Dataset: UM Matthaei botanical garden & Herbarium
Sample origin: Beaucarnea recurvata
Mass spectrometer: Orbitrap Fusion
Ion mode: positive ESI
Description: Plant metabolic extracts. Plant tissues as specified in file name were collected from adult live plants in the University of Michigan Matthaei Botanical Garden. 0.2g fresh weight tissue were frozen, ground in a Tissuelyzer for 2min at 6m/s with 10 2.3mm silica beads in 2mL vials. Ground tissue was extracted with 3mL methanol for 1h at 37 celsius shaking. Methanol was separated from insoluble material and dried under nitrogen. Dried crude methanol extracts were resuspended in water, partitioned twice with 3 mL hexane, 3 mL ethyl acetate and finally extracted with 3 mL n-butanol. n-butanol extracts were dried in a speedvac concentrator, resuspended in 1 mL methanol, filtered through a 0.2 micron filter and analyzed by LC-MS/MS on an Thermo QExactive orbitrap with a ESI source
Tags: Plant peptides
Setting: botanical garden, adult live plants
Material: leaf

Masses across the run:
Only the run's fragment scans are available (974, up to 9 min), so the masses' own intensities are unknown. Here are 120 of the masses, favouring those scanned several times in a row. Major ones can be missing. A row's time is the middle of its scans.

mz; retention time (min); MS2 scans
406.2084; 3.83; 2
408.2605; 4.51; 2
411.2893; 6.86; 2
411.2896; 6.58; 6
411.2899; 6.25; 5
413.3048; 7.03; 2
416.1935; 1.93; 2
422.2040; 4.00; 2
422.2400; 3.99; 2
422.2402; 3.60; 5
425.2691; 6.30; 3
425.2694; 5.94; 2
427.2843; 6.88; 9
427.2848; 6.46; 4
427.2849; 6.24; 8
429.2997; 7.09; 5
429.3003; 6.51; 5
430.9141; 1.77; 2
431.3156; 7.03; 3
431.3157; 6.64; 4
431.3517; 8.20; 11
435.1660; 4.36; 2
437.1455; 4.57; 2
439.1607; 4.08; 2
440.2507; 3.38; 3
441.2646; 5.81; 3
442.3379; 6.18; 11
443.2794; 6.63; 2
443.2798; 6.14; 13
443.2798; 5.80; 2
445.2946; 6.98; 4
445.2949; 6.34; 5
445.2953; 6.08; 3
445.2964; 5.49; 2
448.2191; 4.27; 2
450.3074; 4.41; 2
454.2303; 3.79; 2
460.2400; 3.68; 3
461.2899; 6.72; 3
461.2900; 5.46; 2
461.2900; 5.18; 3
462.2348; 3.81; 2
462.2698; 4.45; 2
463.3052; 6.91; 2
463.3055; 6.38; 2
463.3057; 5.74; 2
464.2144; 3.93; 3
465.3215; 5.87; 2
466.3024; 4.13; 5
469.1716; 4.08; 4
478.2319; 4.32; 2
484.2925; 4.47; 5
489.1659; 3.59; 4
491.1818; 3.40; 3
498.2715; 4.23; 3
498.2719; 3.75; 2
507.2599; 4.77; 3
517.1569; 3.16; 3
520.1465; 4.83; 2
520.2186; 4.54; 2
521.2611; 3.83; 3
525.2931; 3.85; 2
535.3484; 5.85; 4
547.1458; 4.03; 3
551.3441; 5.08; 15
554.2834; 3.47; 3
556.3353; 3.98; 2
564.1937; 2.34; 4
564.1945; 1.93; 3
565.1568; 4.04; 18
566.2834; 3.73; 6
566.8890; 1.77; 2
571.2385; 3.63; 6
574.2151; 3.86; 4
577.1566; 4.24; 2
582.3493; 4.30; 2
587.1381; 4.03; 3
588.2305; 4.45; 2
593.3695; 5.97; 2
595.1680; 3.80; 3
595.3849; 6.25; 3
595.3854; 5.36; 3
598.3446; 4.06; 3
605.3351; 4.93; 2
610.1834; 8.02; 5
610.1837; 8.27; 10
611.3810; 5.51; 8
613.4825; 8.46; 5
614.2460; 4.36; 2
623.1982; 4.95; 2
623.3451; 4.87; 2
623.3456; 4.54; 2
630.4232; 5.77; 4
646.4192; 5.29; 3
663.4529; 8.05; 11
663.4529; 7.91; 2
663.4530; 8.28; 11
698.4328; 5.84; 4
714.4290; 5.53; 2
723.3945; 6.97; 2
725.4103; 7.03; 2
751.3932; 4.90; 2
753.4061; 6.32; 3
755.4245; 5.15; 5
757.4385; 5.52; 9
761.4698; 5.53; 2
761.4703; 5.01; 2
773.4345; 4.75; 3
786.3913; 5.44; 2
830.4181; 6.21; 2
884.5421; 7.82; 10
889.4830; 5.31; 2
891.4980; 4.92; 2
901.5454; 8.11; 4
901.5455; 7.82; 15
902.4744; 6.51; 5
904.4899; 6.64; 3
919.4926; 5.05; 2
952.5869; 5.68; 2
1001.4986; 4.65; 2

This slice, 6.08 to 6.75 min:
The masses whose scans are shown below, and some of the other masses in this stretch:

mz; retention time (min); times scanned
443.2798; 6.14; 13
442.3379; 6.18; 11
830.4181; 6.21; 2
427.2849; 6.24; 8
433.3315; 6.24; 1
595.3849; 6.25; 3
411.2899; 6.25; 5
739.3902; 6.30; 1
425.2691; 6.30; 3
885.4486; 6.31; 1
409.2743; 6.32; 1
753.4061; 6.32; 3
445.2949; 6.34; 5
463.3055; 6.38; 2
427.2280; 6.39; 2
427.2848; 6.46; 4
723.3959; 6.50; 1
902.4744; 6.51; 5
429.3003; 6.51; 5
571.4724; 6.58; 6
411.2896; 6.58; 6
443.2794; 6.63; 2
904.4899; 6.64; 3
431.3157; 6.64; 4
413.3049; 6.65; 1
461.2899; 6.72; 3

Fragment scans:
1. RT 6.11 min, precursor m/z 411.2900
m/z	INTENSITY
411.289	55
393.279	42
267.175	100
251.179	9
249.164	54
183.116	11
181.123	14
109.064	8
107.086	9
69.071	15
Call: The ion is C27H39O3+.
Peak assignments: 411.289: C27H39O3+ (precursor); 393.279: C27H37O2+ (loss of H2O); 267.175: C19H23O+; 251.179: C19H23+; 249.164: C19H21+; 183.116: C14H15+; 181.123: C11H17O2+; 109.064: C7H9O+; 107.086: C8H11+; 69.071: C5H9+

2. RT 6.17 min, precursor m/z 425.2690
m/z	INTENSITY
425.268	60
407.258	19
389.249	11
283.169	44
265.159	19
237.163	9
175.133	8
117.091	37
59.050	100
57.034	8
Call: Best ion formula, uncertain: C27H37O4+.
Peak assignments: 425.268: C27H37O4+ (precursor); 407.258: C27H35O3+ (loss of H2O); 389.249: C27H33O2+ (loss of 2 H2O); 283.169: C19H23O2+; 265.159: C19H21O+; 237.163: C18H21+; 175.133: C9H19O3+; 117.091: C6H13O2+; 59.050: C3H7O+; 57.034: C3H5O+

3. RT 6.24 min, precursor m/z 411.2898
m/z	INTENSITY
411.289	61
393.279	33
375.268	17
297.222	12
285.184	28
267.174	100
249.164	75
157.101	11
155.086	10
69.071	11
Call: The ion is C27H39O3+.
Peak assignments: 411.289: C27H39O3+ (precursor); 393.279: C27H37O2+ (loss of H2O); 375.268: C27H35O+ (loss of 2 H2O); 297.222: C21H29O+; 285.184: C19H25O2+; 267.174: C19H23O+; 249.164: C19H21+; 157.101: C12H13+; 155.086: C12H11+; 69.071: C5H9+

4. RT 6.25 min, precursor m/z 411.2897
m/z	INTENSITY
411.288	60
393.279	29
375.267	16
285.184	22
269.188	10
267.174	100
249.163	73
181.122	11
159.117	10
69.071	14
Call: The ion is C27H39O3+. Class: Steroids and steroid derivatives.
Peak assignments: 411.288: C27H39O3+ (precursor); 393.279: C27H37O2+ (loss of H2O); 375.267: C27H35O+ (loss of 2 H2O); 285.184: C19H25O2+; 267.174: C19H23O+; 249.163: C19H21+; 181.122: C11H17O2+; 159.117: C12H15+; 69.071: C5H9+

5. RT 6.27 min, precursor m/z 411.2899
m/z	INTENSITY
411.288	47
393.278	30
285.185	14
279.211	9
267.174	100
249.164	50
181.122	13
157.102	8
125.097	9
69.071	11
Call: The ion is C27H39O3+.
Peak assignments: 411.288: C27H39O3+ (precursor); 393.278: C27H37O2+ (loss of H2O); 285.185: C19H25O2+; 279.211: C21H27+; 267.174: C19H23O+; 249.164: C19H21+; 181.122: C11H17O2+; 157.102: C12H13+; 125.097: C8H13O+; 69.071: C5H9+

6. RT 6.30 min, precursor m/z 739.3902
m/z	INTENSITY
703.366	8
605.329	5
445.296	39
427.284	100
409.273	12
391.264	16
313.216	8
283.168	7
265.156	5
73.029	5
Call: Ion C38H59O14+, likely [M+H]+ of C38H58O14; structure open.
Peak assignments: 703.366: C38H55O12+ (loss of 2 H2O); 445.296: C27H41O5+; 427.284: C27H39O4+; 409.273: C27H37O3+; 391.264: C27H35O2+; 313.216: C21H29O2+; 73.029: C3H5O2+

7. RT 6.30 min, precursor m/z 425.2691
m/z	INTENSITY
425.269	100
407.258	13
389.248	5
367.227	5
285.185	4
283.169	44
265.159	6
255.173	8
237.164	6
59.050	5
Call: The ion is C27H37O4+.
Peak assignments: 425.269: C27H37O4+ (precursor); 407.258: C27H35O3+ (loss of H2O); 389.248: C27H33O2+ (loss of 2 H2O); 367.227: C24H31O3+ (loss of C3H6O); 285.185: C19H25O2+; 283.169: C19H23O2+; 265.159: C19H21O+; 255.173: C18H23O+; 237.164: C18H21+; 59.050: C3H7O+

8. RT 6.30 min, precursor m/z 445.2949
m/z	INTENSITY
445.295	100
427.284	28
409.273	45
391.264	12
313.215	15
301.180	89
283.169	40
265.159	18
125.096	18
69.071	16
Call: The ion is C27H41O5+.
Peak assignments: 445.295: C27H41O5+ (precursor); 427.284: C27H39O4+ (loss of H2O); 409.273: C27H37O3+ (loss of 2 H2O); 391.264: C27H35O2+ (loss of 3 H2O); 313.215: C21H29O2+; 301.180: C19H25O3+; 283.169: C19H23O2+; 125.096: C8H13O+; 69.071: C5H9+

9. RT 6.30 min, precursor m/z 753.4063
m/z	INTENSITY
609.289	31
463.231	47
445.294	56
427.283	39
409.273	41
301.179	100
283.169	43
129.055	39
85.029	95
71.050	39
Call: Ion C39H61O14+, likely [M+H]+ of C39H60O14; structure open. Class: Steroids and steroid derivatives.
Peak assignments: 609.289: C31H45O12+; 463.231: C25H35O8+; 445.294: C27H41O5+; 427.283: C27H39O4+; 409.273: C27H37O3+; 301.179: C19H25O3+; 283.169: C19H23O2+; 129.055: C6H9O3+; 85.029: C4H5O2+; 71.050: C4H7O+

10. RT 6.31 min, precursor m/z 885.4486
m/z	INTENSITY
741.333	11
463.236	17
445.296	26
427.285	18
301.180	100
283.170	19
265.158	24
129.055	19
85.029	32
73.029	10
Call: Low-mass fragments fit 129.055 C6H9O3+, 85.029 C4H5O2+.

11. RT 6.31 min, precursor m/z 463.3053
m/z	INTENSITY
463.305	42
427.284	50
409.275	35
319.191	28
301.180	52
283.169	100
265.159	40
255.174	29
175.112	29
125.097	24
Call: The ion is C27H43O6+.
Peak assignments: 463.305: C27H43O6+ (precursor); 427.284: C27H39O4+ (loss of 2 H2O); 409.275: C27H37O3+ (loss of 3 H2O); 319.191: C19H27O4+; 301.180: C19H25O3+; 255.174: C18H23O+; 175.112: C12H15O+; 125.097: C8H13O+

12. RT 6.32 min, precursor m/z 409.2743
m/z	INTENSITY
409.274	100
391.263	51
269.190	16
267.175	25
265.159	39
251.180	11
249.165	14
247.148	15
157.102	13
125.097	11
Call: Best ion formula, uncertain: C27H37O3+.
Peak assignments: 409.274: C27H37O3+ (precursor); 391.263: C27H35O2+ (loss of H2O); 269.190: C19H25O+; 267.175: C19H23O+; 265.159: C19H21O+; 251.180: C19H23+; 249.165: C19H21+; 247.148: C19H19+; 157.102: C12H13+; 125.097: C8H13O+

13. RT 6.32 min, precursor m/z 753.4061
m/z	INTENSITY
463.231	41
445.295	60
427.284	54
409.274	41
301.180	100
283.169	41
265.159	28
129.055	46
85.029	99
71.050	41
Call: Ion C39H61O14+, likely [M+H]+ of C39H60O14; structure open.
Peak assignments: 463.231: C25H35O8+; 445.295: C27H41O5+; 427.284: C27H39O4+; 409.274: C27H37O3+; 301.180: C19H25O3+; 283.169: C19H23O2+; 265.159: C19H21O+; 129.055: C6H9O3+; 85.029: C4H5O2+; 71.050: C4H7O+

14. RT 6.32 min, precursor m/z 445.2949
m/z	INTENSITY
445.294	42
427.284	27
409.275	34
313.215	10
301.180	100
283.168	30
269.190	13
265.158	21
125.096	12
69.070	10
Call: Ion C27H41O5+, likely [M+H]+ of C27H40O5; structure open.
Peak assignments: 445.294: C27H41O5+ (precursor); 427.284: C27H39O4+ (loss of H2O); 409.275: C27H37O3+ (loss of 2 H2O); 301.180: C19H25O3+; 283.168: C19H23O2+; 269.190: C19H25O+; 125.096: C8H13O+; 69.070: C5H9+

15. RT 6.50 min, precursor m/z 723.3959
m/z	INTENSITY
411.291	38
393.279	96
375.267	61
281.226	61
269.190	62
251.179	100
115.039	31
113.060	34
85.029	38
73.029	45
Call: Ion C38H59O13+, likely [M+H]+ of C38H58O13; structure open.
Peak assignments: 411.291: C27H39O3+; 393.279: C27H37O2+; 375.267: C27H35O+; 281.226: C21H29+; 269.190: C19H25O+; 251.179: C19H23+; 115.039: C5H7O3+; 113.060: C6H9O2+; 85.029: C4H5O2+; 73.029: C3H5O2+

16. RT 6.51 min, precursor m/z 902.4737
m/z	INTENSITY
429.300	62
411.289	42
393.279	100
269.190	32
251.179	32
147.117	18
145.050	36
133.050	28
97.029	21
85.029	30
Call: Ion C44H72NO18+, likely [M+NH4]+ of C44H68O18; structure open.
Peak assignments: 429.300: C27H41O4+; 411.289: C27H39O3+; 393.279: C27H37O2+; 269.190: C19H25O+; 251.179: C19H23+; 147.117: C11H15+; 145.050: C6H9O4+; 133.050: C5H9O4+; 97.029: C5H5O2+; 85.029: C4H5O2+

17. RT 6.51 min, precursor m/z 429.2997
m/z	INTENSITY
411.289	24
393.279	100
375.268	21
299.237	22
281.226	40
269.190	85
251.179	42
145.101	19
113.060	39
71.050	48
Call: The ion is C27H41O4+.
Peak assignments: 411.289: C27H39O3+ (loss of H2O); 393.279: C27H37O2+ (loss of 2 H2O); 375.268: C27H35O+ (loss of 3 H2O); 299.237: C21H31O+; 281.226: C21H29+; 269.190: C19H25O+; 251.179: C19H23+; 145.101: C11H13+; 113.060: C6H9O2+; 71.050: C4H7O+

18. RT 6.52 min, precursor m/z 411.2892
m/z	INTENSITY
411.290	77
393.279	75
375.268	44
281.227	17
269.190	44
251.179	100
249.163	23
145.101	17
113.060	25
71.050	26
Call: The ion is C27H39O3+.
Peak assignments: 411.290: C27H39O3+ (precursor); 393.279: C27H37O2+ (loss of H2O); 375.268: C27H35O+ (loss of 2 H2O); 281.227: C21H29+; 269.190: C19H25O+; 251.179: C19H23+; 249.163: C19H21+; 145.101: C11H13+; 113.060: C6H9O2+; 71.050: C4H7O+

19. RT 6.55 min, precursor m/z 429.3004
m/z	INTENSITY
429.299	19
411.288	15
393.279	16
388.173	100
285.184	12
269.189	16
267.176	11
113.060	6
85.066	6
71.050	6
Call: Best ion formula, uncertain: C27H41O4+. Possibly formed in the source. Much of the strong signal is not assigned to this ion.

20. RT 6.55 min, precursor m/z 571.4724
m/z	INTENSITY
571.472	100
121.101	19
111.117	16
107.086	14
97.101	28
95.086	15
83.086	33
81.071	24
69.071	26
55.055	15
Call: Best ion formula, uncertain: C37H63O4+.
Peak assignments: 571.472: C37H63O4+ (precursor); 121.101: C9H13+; 111.117: C8H15+; 107.086: C8H11+; 97.101: C7H13+; 95.086: C7H11+; 83.086: C6H11+; 81.071: C6H9+; 69.071: C5H9+; 55.055: C4H7+

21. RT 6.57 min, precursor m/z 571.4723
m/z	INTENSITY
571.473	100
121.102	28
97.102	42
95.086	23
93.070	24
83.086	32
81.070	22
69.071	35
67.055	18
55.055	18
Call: Best ion formula, uncertain: C37H63O4+.
Peak assignments: 571.473: C37H63O4+ (precursor); 121.102: C9H13+; 97.102: C7H13+; 95.086: C7H11+; 93.070: C7H9+; 83.086: C6H11+; 81.070: C6H9+; 69.071: C5H9+; 67.055: C5H7+; 55.055: C4H7+

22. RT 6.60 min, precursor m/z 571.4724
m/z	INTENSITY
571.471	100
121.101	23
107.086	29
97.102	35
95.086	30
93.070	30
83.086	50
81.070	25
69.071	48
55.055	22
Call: Best ion formula, uncertain: C37H63O4+.
Peak assignments: 571.471: C37H63O4+ (precursor); 121.101: C9H13+; 107.086: C8H11+; 97.102: C7H13+; 95.086: C7H11+; 93.070: C7H9+; 83.086: C6H11+; 81.070: C6H9+; 69.071: C5H9+; 55.055: C4H7+

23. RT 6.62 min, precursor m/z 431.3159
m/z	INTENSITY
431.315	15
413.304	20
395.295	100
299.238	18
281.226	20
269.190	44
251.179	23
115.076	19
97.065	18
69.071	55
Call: The ion is C27H43O4+.
Peak assignments: 431.315: C27H43O4+ (precursor); 413.304: C27H41O3+ (loss of H2O); 395.295: C27H39O2+ (loss of 2 H2O); 299.238: C21H31O+; 281.226: C21H29+; 269.190: C19H25O+; 115.076: C6H11O2+; 97.065: C6H9O+; 69.071: C5H9+

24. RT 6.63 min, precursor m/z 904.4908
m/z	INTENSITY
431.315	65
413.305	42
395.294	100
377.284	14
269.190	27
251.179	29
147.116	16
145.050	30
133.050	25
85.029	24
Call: Ion C44H74NO18+, likely [M+NH4]+ of C44H70O18; structure open.
Peak assignments: 431.315: C27H43O4+; 413.305: C27H41O3+; 395.294: C27H39O2+; 377.284: C27H37O+; 269.190: C19H25O+; 251.179: C19H23+; 147.116: C11H15+; 145.050: C6H9O4+; 133.050: C5H9O4+; 85.029: C4H5O2+

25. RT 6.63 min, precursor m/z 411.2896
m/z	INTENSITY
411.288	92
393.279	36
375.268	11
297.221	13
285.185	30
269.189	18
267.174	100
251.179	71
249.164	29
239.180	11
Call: The ion is C27H39O3+. Class: Steroids and steroid derivatives.
Peak assignments: 411.288: C27H39O3+ (precursor); 393.279: C27H37O2+ (loss of H2O); 375.268: C27H35O+ (loss of 2 H2O); 297.221: C21H29O+; 285.185: C19H25O2+; 269.189: C19H25O+; 267.174: C19H23O+; 251.179: C19H23+; 249.164: C19H21+; 239.180: C18H23+

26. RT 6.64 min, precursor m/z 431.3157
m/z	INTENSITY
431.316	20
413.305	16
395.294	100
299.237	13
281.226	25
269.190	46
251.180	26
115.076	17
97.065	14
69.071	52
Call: The ion is C27H43O4+.
Peak assignments: 431.316: C27H43O4+ (precursor); 413.305: C27H41O3+ (loss of H2O); 395.294: C27H39O2+ (loss of 2 H2O); 299.237: C21H31O+; 281.226: C21H29+; 269.190: C19H25O+; 115.076: C6H11O2+; 97.065: C6H9O+; 69.071: C5H9+

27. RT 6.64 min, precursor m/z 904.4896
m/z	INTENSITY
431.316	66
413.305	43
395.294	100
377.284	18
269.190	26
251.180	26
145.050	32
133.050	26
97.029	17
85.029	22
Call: Ion C44H74NO18+, likely [M+NH4]+ of C44H70O18; structure open. Class: Steroids and steroid derivatives.
Peak assignments: 431.316: C27H43O4+; 413.305: C27H41O3+; 395.294: C27H39O2+; 377.284: C27H37O+; 269.190: C19H25O+; 251.180: C19H23+; 145.050: C6H9O4+; 133.050: C5H9O4+; 97.029: C5H5O2+; 85.029: C4H5O2+

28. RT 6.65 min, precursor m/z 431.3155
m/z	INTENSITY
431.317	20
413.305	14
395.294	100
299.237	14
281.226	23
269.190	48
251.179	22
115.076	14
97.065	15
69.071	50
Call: The ion is C27H43O4+.
Peak assignments: 431.317: C27H43O4+ (precursor); 413.305: C27H41O3+ (loss of H2O); 395.294: C27H39O2+ (loss of 2 H2O); 299.237: C21H31O+; 281.226: C21H29+; 269.190: C19H25O+; 115.076: C6H11O2+; 97.065: C6H9O+; 69.071: C5H9+

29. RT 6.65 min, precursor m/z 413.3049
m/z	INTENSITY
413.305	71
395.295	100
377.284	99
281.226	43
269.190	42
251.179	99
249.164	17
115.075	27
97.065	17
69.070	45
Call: The ion is C27H41O3+.
Peak assignments: 413.305: C27H41O3+ (precursor); 395.295: C27H39O2+ (loss of H2O); 377.284: C27H37O+ (loss of 2 H2O); 281.226: C21H29+; 269.190: C19H25O+; 251.179: C19H23+; 115.075: C6H11O2+; 97.065: C6H9O+; 69.070: C5H9+

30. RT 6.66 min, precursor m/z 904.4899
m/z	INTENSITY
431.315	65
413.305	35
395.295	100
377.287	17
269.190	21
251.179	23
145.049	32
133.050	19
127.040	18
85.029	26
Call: Ion C44H74NO18+, likely [M+NH4]+ of C44H70O18; structure open.
Peak assignments: 431.315: C27H43O4+; 413.305: C27H41O3+; 395.295: C27H39O2+; 269.190: C19H25O+; 251.179: C19H23+; 145.049: C6H9O4+; 133.050: C5H9O4+; 127.040: C6H7O3+; 85.029: C4H5O2+

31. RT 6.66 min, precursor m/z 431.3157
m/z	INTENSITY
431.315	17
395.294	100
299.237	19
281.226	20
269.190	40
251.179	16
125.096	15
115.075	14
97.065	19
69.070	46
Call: The ion is C27H43O4+.
Peak assignments: 431.315: C27H43O4+ (precursor); 395.294: C27H39O2+ (loss of 2 H2O); 299.237: C21H31O+; 281.226: C21H29+; 269.190: C19H25O+; 125.096: C8H13O+; 115.075: C6H11O2+; 97.065: C6H9O+; 69.070: C5H9+

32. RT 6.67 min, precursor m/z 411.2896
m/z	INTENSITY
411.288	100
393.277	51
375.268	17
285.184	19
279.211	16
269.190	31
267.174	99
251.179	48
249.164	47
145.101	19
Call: The ion is C27H39O3+. Possibly formed in the source.
Peak assignments: 411.288: C27H39O3+ (precursor); 393.277: C27H37O2+ (loss of H2O); 375.268: C27H35O+ (loss of 2 H2O); 285.184: C19H25O2+; 279.211: C21H27+; 269.190: C19H25O+; 267.174: C19H23O+; 251.179: C19H23+; 249.164: C19H21+; 145.101: C11H13+

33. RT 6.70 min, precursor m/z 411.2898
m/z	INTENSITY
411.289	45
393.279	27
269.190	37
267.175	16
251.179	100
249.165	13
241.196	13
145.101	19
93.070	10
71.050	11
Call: The ion is C27H39O3+. Possibly formed in the source.
Peak assignments: 411.289: C27H39O3+ (precursor); 393.279: C27H37O2+ (loss of H2O); 269.190: C19H25O+; 267.175: C19H23O+; 251.179: C19H23+; 249.165: C19H21+; 241.196: C18H25+; 145.101: C11H13+; 93.070: C7H9+; 71.050: C4H7O+

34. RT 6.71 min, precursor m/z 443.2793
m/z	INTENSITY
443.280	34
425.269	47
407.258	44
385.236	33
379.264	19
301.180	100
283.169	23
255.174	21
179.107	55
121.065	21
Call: The ion is C27H39O5+.
Peak assignments: 443.280: C27H39O5+ (precursor); 425.269: C27H37O4+ (loss of H2O); 407.258: C27H35O3+ (loss of 2 H2O); 385.236: C24H33O4+ (loss of C3H6O); 379.264: C26H35O2+ (loss of CH2O2 + H2O); 301.180: C19H25O3+; 283.169: C19H23O2+; 255.174: C18H23O+; 179.107: C11H15O2+; 121.065: C8H9O+

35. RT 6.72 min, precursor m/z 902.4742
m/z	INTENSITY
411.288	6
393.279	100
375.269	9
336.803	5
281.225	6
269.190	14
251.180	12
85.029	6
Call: Ion C44H72NO18+, likely [M+NH4]+ of C44H68O18; structure open.
Peak assignments: 411.288: C27H39O3+; 393.279: C27H37O2+; 375.269: C27H35O+; 281.225: C21H29+; 269.190: C19H25O+; 251.180: C19H23+; 85.029: C4H5O2+

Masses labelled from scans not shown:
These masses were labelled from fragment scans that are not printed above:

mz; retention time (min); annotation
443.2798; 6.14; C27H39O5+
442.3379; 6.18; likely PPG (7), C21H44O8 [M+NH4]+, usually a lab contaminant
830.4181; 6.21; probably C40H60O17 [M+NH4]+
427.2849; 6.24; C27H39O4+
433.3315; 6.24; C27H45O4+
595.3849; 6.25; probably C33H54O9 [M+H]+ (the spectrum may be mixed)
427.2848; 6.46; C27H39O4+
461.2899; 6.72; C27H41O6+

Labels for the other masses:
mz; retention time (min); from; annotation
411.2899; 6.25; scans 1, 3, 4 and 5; C27H39O3+
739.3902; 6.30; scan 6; probably C38H58O14 [M+H]+
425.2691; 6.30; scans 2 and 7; tentatively C27H37O4+
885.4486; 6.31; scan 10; no label
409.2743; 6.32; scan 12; tentatively C27H37O3+
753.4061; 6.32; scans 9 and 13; probably C39H60O14 [M+H]+
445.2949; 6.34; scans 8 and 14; probably C27H40O5 [M+H]+
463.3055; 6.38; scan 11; C27H43O6+
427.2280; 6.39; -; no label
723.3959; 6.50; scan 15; probably C38H58O13 [M+H]+
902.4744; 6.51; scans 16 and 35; probably C44H68O18 [M+NH4]+
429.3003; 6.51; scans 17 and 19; C27H41O4+
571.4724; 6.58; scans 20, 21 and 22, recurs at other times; tentatively C37H63O4+ (perhaps background, or a peak's tail)
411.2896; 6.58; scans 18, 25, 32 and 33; C27H39O3+
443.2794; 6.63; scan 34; C27H39O5+
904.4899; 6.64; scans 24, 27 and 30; probably C44H70O18 [M+NH4]+
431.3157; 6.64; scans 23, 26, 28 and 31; C27H43O4+
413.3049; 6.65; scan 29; C27H41O3+